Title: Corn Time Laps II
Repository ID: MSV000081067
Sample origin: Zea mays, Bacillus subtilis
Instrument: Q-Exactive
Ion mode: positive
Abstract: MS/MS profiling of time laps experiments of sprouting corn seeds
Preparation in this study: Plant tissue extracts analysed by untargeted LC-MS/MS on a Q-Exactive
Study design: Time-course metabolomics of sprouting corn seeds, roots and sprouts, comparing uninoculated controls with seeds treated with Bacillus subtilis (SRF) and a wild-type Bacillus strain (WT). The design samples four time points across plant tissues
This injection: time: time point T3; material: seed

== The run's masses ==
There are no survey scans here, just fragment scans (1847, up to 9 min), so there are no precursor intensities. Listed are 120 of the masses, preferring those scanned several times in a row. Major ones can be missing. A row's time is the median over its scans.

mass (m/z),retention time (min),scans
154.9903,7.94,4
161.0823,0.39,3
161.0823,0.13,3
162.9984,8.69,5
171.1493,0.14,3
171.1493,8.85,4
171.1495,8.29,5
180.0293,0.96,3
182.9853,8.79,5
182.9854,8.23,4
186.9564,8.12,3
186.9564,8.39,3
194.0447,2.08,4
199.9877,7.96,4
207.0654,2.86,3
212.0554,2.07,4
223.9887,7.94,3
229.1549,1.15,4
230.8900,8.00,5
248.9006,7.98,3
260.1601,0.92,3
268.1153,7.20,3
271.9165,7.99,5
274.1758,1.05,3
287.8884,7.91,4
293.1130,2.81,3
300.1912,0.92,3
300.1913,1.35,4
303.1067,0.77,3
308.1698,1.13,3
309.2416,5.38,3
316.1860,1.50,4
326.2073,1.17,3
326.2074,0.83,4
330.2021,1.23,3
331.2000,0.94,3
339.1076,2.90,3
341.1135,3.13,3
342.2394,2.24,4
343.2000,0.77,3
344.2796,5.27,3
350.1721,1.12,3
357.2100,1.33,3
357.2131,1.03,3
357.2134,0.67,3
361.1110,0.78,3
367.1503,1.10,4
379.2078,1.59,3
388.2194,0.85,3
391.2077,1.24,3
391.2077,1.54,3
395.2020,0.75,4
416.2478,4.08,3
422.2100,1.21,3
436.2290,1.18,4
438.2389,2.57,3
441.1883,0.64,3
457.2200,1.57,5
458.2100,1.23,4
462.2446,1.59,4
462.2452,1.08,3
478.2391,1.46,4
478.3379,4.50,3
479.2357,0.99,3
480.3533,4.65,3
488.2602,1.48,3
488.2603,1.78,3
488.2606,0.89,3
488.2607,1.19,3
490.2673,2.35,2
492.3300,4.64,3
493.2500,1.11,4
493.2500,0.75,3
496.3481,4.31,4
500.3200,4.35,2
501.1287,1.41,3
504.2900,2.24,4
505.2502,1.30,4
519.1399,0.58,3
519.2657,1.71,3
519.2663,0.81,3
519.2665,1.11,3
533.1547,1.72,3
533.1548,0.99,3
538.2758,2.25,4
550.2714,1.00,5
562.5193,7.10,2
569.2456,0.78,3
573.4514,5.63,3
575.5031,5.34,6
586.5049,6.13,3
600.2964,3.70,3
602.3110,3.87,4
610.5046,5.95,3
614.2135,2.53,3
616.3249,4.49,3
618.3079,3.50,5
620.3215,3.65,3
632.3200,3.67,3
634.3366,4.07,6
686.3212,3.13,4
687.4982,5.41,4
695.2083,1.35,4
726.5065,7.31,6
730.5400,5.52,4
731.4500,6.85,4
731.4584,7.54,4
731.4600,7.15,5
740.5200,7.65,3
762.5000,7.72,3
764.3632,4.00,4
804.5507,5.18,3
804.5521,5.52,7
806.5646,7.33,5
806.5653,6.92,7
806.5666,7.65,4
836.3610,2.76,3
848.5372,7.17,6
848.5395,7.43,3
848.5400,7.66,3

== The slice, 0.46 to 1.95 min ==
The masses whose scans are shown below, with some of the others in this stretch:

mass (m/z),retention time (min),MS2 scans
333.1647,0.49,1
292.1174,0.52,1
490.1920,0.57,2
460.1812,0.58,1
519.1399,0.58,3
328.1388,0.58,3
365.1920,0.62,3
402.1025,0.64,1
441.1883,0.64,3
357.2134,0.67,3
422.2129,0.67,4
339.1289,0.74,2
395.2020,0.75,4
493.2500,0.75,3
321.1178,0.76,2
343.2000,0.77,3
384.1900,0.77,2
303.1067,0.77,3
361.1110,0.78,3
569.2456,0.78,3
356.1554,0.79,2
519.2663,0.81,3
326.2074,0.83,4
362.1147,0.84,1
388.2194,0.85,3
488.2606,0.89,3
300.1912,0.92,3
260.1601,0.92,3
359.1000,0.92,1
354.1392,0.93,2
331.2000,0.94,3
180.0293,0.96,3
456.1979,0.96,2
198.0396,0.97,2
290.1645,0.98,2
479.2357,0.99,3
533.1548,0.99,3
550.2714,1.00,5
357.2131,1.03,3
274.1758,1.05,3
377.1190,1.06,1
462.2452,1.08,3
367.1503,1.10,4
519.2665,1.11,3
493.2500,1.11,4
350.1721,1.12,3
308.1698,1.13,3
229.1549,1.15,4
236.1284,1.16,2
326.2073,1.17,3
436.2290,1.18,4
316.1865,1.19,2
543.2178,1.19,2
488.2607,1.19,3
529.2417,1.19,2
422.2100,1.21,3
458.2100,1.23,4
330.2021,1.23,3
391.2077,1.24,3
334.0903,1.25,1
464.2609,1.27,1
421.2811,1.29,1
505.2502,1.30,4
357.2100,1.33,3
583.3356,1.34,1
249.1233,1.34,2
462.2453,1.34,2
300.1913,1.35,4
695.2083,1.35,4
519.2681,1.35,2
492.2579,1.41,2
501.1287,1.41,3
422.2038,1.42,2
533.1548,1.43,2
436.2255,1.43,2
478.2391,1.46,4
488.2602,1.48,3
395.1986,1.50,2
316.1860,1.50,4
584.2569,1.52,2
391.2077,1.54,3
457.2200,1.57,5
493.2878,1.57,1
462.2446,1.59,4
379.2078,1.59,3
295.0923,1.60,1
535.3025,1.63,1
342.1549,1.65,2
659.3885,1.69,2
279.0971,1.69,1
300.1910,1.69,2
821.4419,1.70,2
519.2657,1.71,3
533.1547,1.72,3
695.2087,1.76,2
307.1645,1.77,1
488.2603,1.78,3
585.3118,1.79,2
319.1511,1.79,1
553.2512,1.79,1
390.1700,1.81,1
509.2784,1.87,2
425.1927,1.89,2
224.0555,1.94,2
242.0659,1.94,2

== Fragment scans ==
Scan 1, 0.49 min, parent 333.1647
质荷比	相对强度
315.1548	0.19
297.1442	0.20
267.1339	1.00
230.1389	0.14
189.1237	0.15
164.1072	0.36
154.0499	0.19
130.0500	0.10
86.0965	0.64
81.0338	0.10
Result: The ion is C14H25N2O7+. Estimated probability 0.99. Class: Carboxylic acids and derivatives.

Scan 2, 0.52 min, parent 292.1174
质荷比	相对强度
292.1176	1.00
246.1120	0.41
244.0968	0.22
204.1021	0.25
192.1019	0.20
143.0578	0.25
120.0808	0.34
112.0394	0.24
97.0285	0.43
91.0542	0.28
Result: Ion formula probably C15H18NO5+. Estimated probability 0.78.

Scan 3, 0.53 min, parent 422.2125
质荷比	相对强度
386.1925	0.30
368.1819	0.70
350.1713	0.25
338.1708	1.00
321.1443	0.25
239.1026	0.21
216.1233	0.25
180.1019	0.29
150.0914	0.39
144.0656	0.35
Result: Ion C17H32N3O9+, likely [M+H]+ of C17H31N3O9; structure open. Estimated probability 0.97. Class: Carboxylic acids and derivatives.

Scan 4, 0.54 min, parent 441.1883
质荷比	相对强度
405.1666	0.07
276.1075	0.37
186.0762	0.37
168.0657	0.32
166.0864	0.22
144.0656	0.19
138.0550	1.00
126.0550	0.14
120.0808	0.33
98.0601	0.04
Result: Ion C20H29N2O9+, likely [M+H]+ of C20H28N2O9; structure open. Estimated probability 1.00.

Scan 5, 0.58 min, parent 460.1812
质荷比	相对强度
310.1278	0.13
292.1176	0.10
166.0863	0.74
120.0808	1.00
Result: The ion is C20H30NO11+. Estimated probability 1.00. Class: Carboxylic acids and derivatives.

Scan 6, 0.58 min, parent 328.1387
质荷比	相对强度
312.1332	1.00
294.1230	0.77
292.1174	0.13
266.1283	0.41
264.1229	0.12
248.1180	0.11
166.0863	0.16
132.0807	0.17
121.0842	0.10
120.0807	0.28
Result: Ion formula probably C15H22NO7+. Much of the strong signal is not assigned to this ion.

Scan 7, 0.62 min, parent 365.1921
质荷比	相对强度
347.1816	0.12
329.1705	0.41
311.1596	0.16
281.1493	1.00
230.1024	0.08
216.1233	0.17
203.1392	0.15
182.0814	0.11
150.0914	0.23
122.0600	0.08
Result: Ion C15H29N2O8+, likely [M+H]+ of C15H28N2O8; structure open. Estimated probability 0.96.

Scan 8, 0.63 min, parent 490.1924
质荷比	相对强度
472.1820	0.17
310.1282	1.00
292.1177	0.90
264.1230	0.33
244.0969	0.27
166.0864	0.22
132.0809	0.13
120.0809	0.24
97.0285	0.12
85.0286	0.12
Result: The ion is C21H32NO12+. Estimated probability 1.00. Class: Carboxylic acids and derivatives.

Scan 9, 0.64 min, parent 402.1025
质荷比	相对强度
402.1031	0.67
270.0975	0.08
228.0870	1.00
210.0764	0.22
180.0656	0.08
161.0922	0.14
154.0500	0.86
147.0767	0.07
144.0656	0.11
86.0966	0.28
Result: Ion C17H19ClF2N3O4+; neutral C17H18ClF2N3O4, RDBE 9; structure open.

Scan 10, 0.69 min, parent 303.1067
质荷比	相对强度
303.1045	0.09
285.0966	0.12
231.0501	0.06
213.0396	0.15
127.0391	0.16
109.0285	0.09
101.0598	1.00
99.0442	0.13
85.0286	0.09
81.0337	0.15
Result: The ion is C13H19O8+. Another ion of the same compound would help confirm this. Estimated probability 0.93.

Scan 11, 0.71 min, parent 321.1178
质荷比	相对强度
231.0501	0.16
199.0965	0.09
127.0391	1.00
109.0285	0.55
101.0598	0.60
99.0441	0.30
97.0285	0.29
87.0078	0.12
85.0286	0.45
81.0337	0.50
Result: The ion is C13H21O9+. Estimated probability 0.99.

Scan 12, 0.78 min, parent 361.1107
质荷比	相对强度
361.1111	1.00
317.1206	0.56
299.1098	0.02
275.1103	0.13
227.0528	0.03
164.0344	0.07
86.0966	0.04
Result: Ion C13H22NaO10+, likely [M+Na]+ of C13H22O10; structure open. Estimated probability 0.96.

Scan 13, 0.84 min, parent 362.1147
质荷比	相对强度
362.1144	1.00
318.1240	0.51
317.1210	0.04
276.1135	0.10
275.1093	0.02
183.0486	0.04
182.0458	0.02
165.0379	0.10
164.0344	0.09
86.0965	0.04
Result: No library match. No confident formula. Mass differences fit CO2 to 318.1240, C3H2O3 to 276.1135. Small ions: 86.0965 C5H12N+.

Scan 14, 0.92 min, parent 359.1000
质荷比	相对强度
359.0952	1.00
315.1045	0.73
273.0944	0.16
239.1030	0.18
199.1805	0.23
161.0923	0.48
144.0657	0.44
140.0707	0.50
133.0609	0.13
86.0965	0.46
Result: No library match. No confident formula. Small ions: 161.0923 C6H13N2O3+, 144.0657 C6H10NO3+, 140.0707 C7H10NO2+, 86.0965 C5H12N+. Possible markers: 86.0965 (leucine or isoleucine immonium).

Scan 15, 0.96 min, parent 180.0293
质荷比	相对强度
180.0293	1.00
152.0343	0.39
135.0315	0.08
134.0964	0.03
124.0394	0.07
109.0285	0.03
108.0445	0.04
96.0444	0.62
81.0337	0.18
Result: The ion is C8H6NO4+. Estimated probability 0.99.

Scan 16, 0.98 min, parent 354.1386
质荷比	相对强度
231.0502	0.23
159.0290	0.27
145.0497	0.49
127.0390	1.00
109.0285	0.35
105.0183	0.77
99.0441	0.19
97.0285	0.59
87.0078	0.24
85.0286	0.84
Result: Ion C13H24NO10+, likely [M+NH4]+ of C13H20O10; structure open. Estimated probability 0.99.

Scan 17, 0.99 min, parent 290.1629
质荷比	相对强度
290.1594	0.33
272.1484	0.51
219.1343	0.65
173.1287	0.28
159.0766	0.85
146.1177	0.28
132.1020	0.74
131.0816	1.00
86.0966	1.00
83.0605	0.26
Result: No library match. No confident formula. Small ions: 173.1287 C8H17N2O2+, 146.1177 C7H16NO2+, 132.1020 C6H14NO2+, 131.0816 C5H11N2O2+, 86.0966 C5H12N+. Possible markers: 86.0966 (leucine or isoleucine immonium).

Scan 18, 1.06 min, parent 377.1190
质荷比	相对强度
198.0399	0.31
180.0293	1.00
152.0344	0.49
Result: Ion C14H21N2O10+, likely [M+NH4]+ of C14H17NO10; structure open. Estimated probability 0.91.
Ranked candidates for C14H17NO10 [M+NH4]+:
  TRIBOA-glucoside, O=C1C(OC2OC(CO)C(O)C(O)C2O)Oc2cc(O)ccc2N1O 38%
  Triglochinin, N#CC(OC1OC(CO)C(O)C(O)C1O)=C(C=CC(=O)O)CC(=O)O 3%
  other 59%

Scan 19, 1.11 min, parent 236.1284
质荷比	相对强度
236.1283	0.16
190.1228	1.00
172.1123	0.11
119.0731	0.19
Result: Ion C13H18NO3+, likely [M+H]+ of C13H17NO3; structure open. Estimated probability 1.00. Class: Carboxylic acids and derivatives.
Ranked candidates for C13H17NO3 [M+H]+:
  CC(=O)C(C)NC(Cc1ccccc1)C(=O)O (in silico) 19%
  other 81%

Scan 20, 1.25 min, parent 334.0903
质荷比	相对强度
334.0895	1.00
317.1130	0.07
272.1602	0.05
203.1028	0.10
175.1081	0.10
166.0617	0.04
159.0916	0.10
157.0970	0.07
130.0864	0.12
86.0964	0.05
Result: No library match. No confident formula. Small ions: 159.0916 C10H11N2+, 130.0864 C6H12NO2+, 86.0964 C5H12N+. Possible markers: 159.0916 (tryptophan immonium), 86.0964 (leucine or isoleucine immonium).

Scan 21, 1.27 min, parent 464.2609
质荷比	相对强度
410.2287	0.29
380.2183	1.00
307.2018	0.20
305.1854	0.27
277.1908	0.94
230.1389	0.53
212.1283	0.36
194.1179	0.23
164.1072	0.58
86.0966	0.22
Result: Ion C20H38N3O9+, likely [M+H]+ of C20H37N3O9; structure open. Estimated probability 0.98. Class: Carboxylic acids and derivatives.
Ranked candidates for C20H37N3O9 [M+H]+:
  CC(C)CC(NCC(=O)C(O)C(O)C(O)CO)C(=O)NC(CC(C)C)C(=O)NCC(=O)O (in silico) 11%
  other 89%

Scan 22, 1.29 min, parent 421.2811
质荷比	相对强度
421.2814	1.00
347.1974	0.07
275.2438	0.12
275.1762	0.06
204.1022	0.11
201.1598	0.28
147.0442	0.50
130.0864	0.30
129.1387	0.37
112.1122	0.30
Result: The ion is C22H37N4O4+. Estimated probability 0.98.

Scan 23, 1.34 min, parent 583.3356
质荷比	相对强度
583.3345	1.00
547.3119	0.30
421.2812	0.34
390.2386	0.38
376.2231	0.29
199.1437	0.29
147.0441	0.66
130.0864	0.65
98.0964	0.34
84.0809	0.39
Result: Ion C28H47N4O9+, likely [M+H]+ of C28H46N4O9; structure open. Estimated probability 0.92. Class: Cinnamic acids and derivatives.

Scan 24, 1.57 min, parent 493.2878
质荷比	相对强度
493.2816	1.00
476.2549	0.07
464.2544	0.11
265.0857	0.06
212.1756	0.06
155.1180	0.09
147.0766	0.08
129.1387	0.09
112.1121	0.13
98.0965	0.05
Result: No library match. No confident formula. Small ions: 155.1180 C8H15N2O+, 147.0766 C5H11N2O3+, 129.1387 C7H17N2+, 112.1121 C7H14N+, 98.0965 C6H12N+.

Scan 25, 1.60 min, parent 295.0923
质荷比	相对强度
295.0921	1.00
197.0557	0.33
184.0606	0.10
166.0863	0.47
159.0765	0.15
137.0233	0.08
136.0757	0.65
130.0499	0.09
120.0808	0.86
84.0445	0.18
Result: The ion is C13H15N2O6+. Estimated probability 0.99.

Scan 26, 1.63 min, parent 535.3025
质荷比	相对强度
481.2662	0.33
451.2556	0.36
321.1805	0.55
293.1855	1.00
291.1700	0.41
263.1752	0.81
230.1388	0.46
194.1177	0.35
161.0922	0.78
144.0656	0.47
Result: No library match. Formula candidates: C28H43N2O8+ 0.15. Small ions: 161.0922 C6H13N2O3+, 144.0656 C6H10NO3+.

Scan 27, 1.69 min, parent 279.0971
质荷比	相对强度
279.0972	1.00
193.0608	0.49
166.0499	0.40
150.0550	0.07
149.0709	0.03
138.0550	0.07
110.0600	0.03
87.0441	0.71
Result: Formula C13H14N2O5 ([M+H]+), rings plus double bonds: 8. No structure assigned.

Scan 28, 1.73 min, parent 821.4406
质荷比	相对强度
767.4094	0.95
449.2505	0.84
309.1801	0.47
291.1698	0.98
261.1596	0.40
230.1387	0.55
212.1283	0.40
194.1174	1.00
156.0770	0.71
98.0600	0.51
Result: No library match. No confident formula. Mass differences fit 3 H2O to 767.4094. Small ions: 98.0600 C5H8NO+.

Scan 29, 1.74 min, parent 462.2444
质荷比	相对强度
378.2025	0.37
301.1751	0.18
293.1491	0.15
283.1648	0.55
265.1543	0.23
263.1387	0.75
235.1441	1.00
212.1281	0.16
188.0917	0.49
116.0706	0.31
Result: Ion C20H36N3O9+, likely [M+H]+ of C20H35N3O9; structure open. Estimated probability 0.88.
Ranked candidates for C20H35N3O9 [M+H]+:
  CC(C)CC(NC(=O)C(C)NCC(=O)C(O)C(O)C(O)CO)C(=O)N1CCCC1C(=O)O (in silico) 7%
  CCC(C)C(NC(=O)C(C)NCC(=O)C(O)C(O)C(O)CO)C(=O)N1CCCC1C(=O)O (in silico) 5%
  other 88%

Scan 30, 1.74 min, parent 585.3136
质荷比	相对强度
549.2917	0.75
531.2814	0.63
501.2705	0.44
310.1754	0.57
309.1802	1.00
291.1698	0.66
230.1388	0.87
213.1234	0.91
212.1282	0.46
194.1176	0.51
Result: Ion C27H45N4O10+, likely [M+H]+ of C27H44N4O10; structure open. Estimated probability 0.88.
Ranked candidates for C27H44N4O10 [M+H]+:
  CC(C)CC(NCC(=O)C(O)C(O)C(O)CO)C(=O)N1CCCC1C(=O)N1CCCC1C(=O)N1CCCC1C(=O)O (in silico) 11%
  CCC(C)C(NCC(=O)C(O)C(O)C(O)CO)C(=O)N1CCCC1C(=O)N1CCCC1C(=O)N1CCCC1C(=O)O (in silico) 3%
  other 86%

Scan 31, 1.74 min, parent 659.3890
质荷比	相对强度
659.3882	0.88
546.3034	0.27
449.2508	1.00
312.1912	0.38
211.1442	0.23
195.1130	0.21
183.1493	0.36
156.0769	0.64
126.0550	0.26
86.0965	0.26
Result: Ion C32H51N8O7+, likely [M+H]+ of C32H50N8O7; structure open. Estimated probability 0.85.
Ranked candidates for C32H50N8O7 [M+H]+:
  CC(C)CC(N)C(=O)N1CCCC1C(=O)N1CCCC1C(=O)N1CCCC1C(=O)NC(C(=O)NC(Cc1cnc[nH]1)C(=O)O)C(C)C (in silico) 8%
  CCC(C)C(N)C(=O)N1CCCC1C(=O)N1CCCC1C(=O)N1CCCC1C(=O)NC(C(=O)NC(Cc1cnc[nH]1)C(=O)O)C(C)C (in silico) 4%
  other 88%

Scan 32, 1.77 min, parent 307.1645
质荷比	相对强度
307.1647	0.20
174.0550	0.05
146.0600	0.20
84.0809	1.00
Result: Ion formula probably C16H23N2O4+. Estimated probability 0.53.
Ranked candidates for C16H22N2O4 [M+H]+:
  COC(=O)C(Cc1ccc(O)cc1)NC(=O)C1CCCN1C 13%
  other 87%

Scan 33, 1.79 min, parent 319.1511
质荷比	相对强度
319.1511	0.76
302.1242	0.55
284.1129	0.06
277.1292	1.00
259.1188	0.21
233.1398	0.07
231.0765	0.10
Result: Ion formula probably C14H19N6O3+. Estimated probability 0.77.

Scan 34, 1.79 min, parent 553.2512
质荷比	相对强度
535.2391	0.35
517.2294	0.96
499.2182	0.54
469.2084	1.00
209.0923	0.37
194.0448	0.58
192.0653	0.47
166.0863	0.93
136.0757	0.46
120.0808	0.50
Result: Ion formula probably C25H37N4O10+. Estimated probability 0.56.

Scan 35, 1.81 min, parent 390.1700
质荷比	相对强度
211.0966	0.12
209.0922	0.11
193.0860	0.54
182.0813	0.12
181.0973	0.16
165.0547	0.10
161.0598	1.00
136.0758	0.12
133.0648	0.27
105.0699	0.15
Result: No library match. Formula candidates: C16H28N3O6S+ 0.10. Small ions: 136.0758 C8H10NO+, 105.0699 C8H9+.

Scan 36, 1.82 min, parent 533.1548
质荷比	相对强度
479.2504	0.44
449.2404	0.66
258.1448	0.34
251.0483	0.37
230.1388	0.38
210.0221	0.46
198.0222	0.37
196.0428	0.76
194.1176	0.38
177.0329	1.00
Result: Ion C20H29N4O11S+, likely [M+H]+ of C20H28N4O11S; structure open. A better scan would help confirm this. Estimated probability 0.74.

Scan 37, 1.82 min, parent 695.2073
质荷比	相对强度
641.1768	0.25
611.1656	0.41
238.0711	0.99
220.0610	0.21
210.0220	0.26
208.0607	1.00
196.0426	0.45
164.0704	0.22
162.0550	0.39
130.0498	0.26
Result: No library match. No confident formula. Mass differences fit 3 H2O to 641.1768. Small ions: 130.0498 C5H8NO3+.

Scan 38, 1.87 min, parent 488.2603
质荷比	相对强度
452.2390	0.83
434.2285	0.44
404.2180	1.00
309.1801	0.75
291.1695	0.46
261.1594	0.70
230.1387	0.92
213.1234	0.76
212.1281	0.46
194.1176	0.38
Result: Ion C22H38N3O9+, likely [M+H]+ of C22H37N3O9; structure open. Estimated probability 0.85.
Ranked candidates for C22H37N3O9 [M+H]+:
  CC(C)CC(NCC(=O)C(O)C(O)C(O)CO)C(=O)N1CCCC1C(=O)N1CCCC1C(=O)O (in silico) 9%
  CCC(C)C(NCC(=O)C(O)C(O)C(O)CO)C(=O)N1CCCC1C(=O)N1CCCC1C(=O)O (in silico) 5%
  other 86%

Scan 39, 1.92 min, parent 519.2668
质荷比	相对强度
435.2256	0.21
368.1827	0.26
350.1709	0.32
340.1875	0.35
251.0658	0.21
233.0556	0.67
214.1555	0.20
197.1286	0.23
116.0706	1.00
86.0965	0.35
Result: Ion C22H39N4O10+, likely [M+H]+ of C22H38N4O10; structure open. Estimated probability 0.85. Class: Carboxylic acids and derivatives. A better scan would help confirm this.

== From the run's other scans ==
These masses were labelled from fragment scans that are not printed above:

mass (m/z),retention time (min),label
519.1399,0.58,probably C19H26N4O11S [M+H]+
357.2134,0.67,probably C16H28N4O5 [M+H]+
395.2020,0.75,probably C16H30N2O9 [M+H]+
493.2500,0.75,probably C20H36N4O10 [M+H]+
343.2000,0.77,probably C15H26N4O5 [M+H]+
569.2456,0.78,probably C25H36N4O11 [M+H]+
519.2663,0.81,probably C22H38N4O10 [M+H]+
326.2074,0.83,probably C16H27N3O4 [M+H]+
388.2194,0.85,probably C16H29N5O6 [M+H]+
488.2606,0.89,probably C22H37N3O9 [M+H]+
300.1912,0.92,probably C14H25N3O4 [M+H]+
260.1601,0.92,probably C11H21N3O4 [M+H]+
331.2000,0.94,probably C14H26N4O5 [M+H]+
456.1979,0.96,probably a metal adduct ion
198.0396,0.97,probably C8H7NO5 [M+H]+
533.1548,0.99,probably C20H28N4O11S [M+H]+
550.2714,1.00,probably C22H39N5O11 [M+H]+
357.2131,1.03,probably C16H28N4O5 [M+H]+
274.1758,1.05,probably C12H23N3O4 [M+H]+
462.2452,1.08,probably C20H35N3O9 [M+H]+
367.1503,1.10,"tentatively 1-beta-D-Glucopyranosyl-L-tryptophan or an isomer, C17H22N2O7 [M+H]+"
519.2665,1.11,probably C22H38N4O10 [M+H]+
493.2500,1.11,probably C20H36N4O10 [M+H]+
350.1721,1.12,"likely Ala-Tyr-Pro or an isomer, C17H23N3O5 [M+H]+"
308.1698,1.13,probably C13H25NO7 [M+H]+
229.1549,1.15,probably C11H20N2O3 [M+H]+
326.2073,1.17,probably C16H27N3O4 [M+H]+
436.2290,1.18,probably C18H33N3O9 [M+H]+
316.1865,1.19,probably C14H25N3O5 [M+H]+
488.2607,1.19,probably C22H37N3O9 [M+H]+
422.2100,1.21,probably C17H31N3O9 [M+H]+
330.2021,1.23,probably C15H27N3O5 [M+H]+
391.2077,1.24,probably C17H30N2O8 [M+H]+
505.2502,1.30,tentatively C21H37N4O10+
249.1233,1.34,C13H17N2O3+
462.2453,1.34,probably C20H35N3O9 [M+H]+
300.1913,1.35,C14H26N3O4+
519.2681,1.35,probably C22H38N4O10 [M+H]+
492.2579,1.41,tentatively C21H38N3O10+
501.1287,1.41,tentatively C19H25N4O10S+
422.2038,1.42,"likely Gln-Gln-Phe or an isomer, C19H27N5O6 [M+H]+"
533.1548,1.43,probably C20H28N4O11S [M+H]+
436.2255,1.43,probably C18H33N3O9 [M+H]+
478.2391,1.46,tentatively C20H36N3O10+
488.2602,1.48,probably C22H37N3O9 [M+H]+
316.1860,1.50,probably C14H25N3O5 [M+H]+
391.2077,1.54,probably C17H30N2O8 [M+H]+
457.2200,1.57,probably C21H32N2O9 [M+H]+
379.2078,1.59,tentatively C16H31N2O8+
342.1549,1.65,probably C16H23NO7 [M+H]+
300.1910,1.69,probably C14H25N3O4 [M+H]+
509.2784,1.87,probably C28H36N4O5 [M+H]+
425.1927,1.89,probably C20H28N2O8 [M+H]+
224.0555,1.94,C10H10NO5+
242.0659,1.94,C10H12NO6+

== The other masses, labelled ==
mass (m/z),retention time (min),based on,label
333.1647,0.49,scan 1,C14H25N2O7+
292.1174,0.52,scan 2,tentatively C15H18NO5+
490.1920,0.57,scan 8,C21H32NO12+
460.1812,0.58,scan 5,C20H30NO11+
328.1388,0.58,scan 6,tentatively C15H22NO7+ (the spectrum may be mixed)
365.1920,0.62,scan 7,probably C15H28N2O8 [M+H]+
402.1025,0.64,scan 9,C17H19ClF2N3O4+
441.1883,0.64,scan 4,probably C20H28N2O9 [M+H]+
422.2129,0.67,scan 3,probably C17H31N3O9 [M+H]+
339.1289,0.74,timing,probably [M+H]+ of the molecule that gives 361.1110 (C13H22O10)
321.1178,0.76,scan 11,C13H21O9+
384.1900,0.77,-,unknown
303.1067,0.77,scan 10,probably C13H19O8+
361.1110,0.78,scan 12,probably C13H22O10 [M+Na]+
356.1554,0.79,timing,probably [M+NH4]+ of the molecule that gives 361.1110 (C13H22O10)
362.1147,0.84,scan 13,unknown
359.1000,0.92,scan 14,unknown
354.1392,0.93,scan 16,probably C13H20O10 [M+NH4]+
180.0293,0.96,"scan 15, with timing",probably [M+H-H2O]+ of the molecule that gives 198.0396 (C8H7NO5)
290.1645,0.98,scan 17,unknown
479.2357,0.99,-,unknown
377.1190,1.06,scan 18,probably C14H17NO10 [M+NH4]+
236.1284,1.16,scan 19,probably C13H17NO3 [M+H]+
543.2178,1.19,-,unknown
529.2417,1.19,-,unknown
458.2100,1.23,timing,probably [M+Na]+ of the molecule that gives 436.2290 (C18H33N3O9)
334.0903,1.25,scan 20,unknown
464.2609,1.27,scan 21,probably C20H37N3O9 [M+H]+
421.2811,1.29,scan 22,C22H37N4O4+
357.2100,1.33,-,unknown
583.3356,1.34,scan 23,probably C28H46N4O9 [M+H]+
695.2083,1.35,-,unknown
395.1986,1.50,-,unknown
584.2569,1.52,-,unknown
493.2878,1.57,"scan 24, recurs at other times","unknown (perhaps background, or a peak's tail)"
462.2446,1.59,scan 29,probably C20H35N3O9 [M+H]+
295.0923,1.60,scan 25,C13H15N2O6+
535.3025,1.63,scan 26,unknown
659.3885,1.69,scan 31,probably C32H50N8O7 [M+H]+
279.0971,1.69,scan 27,probably C13H14N2O5 [M+H]+
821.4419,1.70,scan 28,unknown
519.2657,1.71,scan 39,probably C22H38N4O10 [M+H]+
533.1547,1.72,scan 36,probably C20H28N4O11S [M+H]+
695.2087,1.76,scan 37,unknown
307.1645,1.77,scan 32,tentatively C16H23N2O4+
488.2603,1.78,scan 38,probably C22H37N3O9 [M+H]+
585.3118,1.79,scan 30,probably C27H44N4O10 [M+H]+
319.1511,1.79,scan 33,tentatively C14H19N6O3+
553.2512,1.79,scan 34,tentatively C25H37N4O10+
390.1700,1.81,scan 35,unknown

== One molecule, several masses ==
- At 0.78 min, 3 masses probably come from one molecule, C13H22O10: 361.1110 [M+Na]+, 339.1289 [M+H]+ and 356.1554 [M+NH4]+.
- At 0.97 min, 2 masses probably come from one molecule, C8H7NO5: 198.0396 [M+H]+ and 180.0293 [M+H-H2O]+.
- At 1.18 min, 2 masses probably come from one molecule, C18H33N3O9: 436.2290 [M+H]+ and 458.2100 [M+Na]+.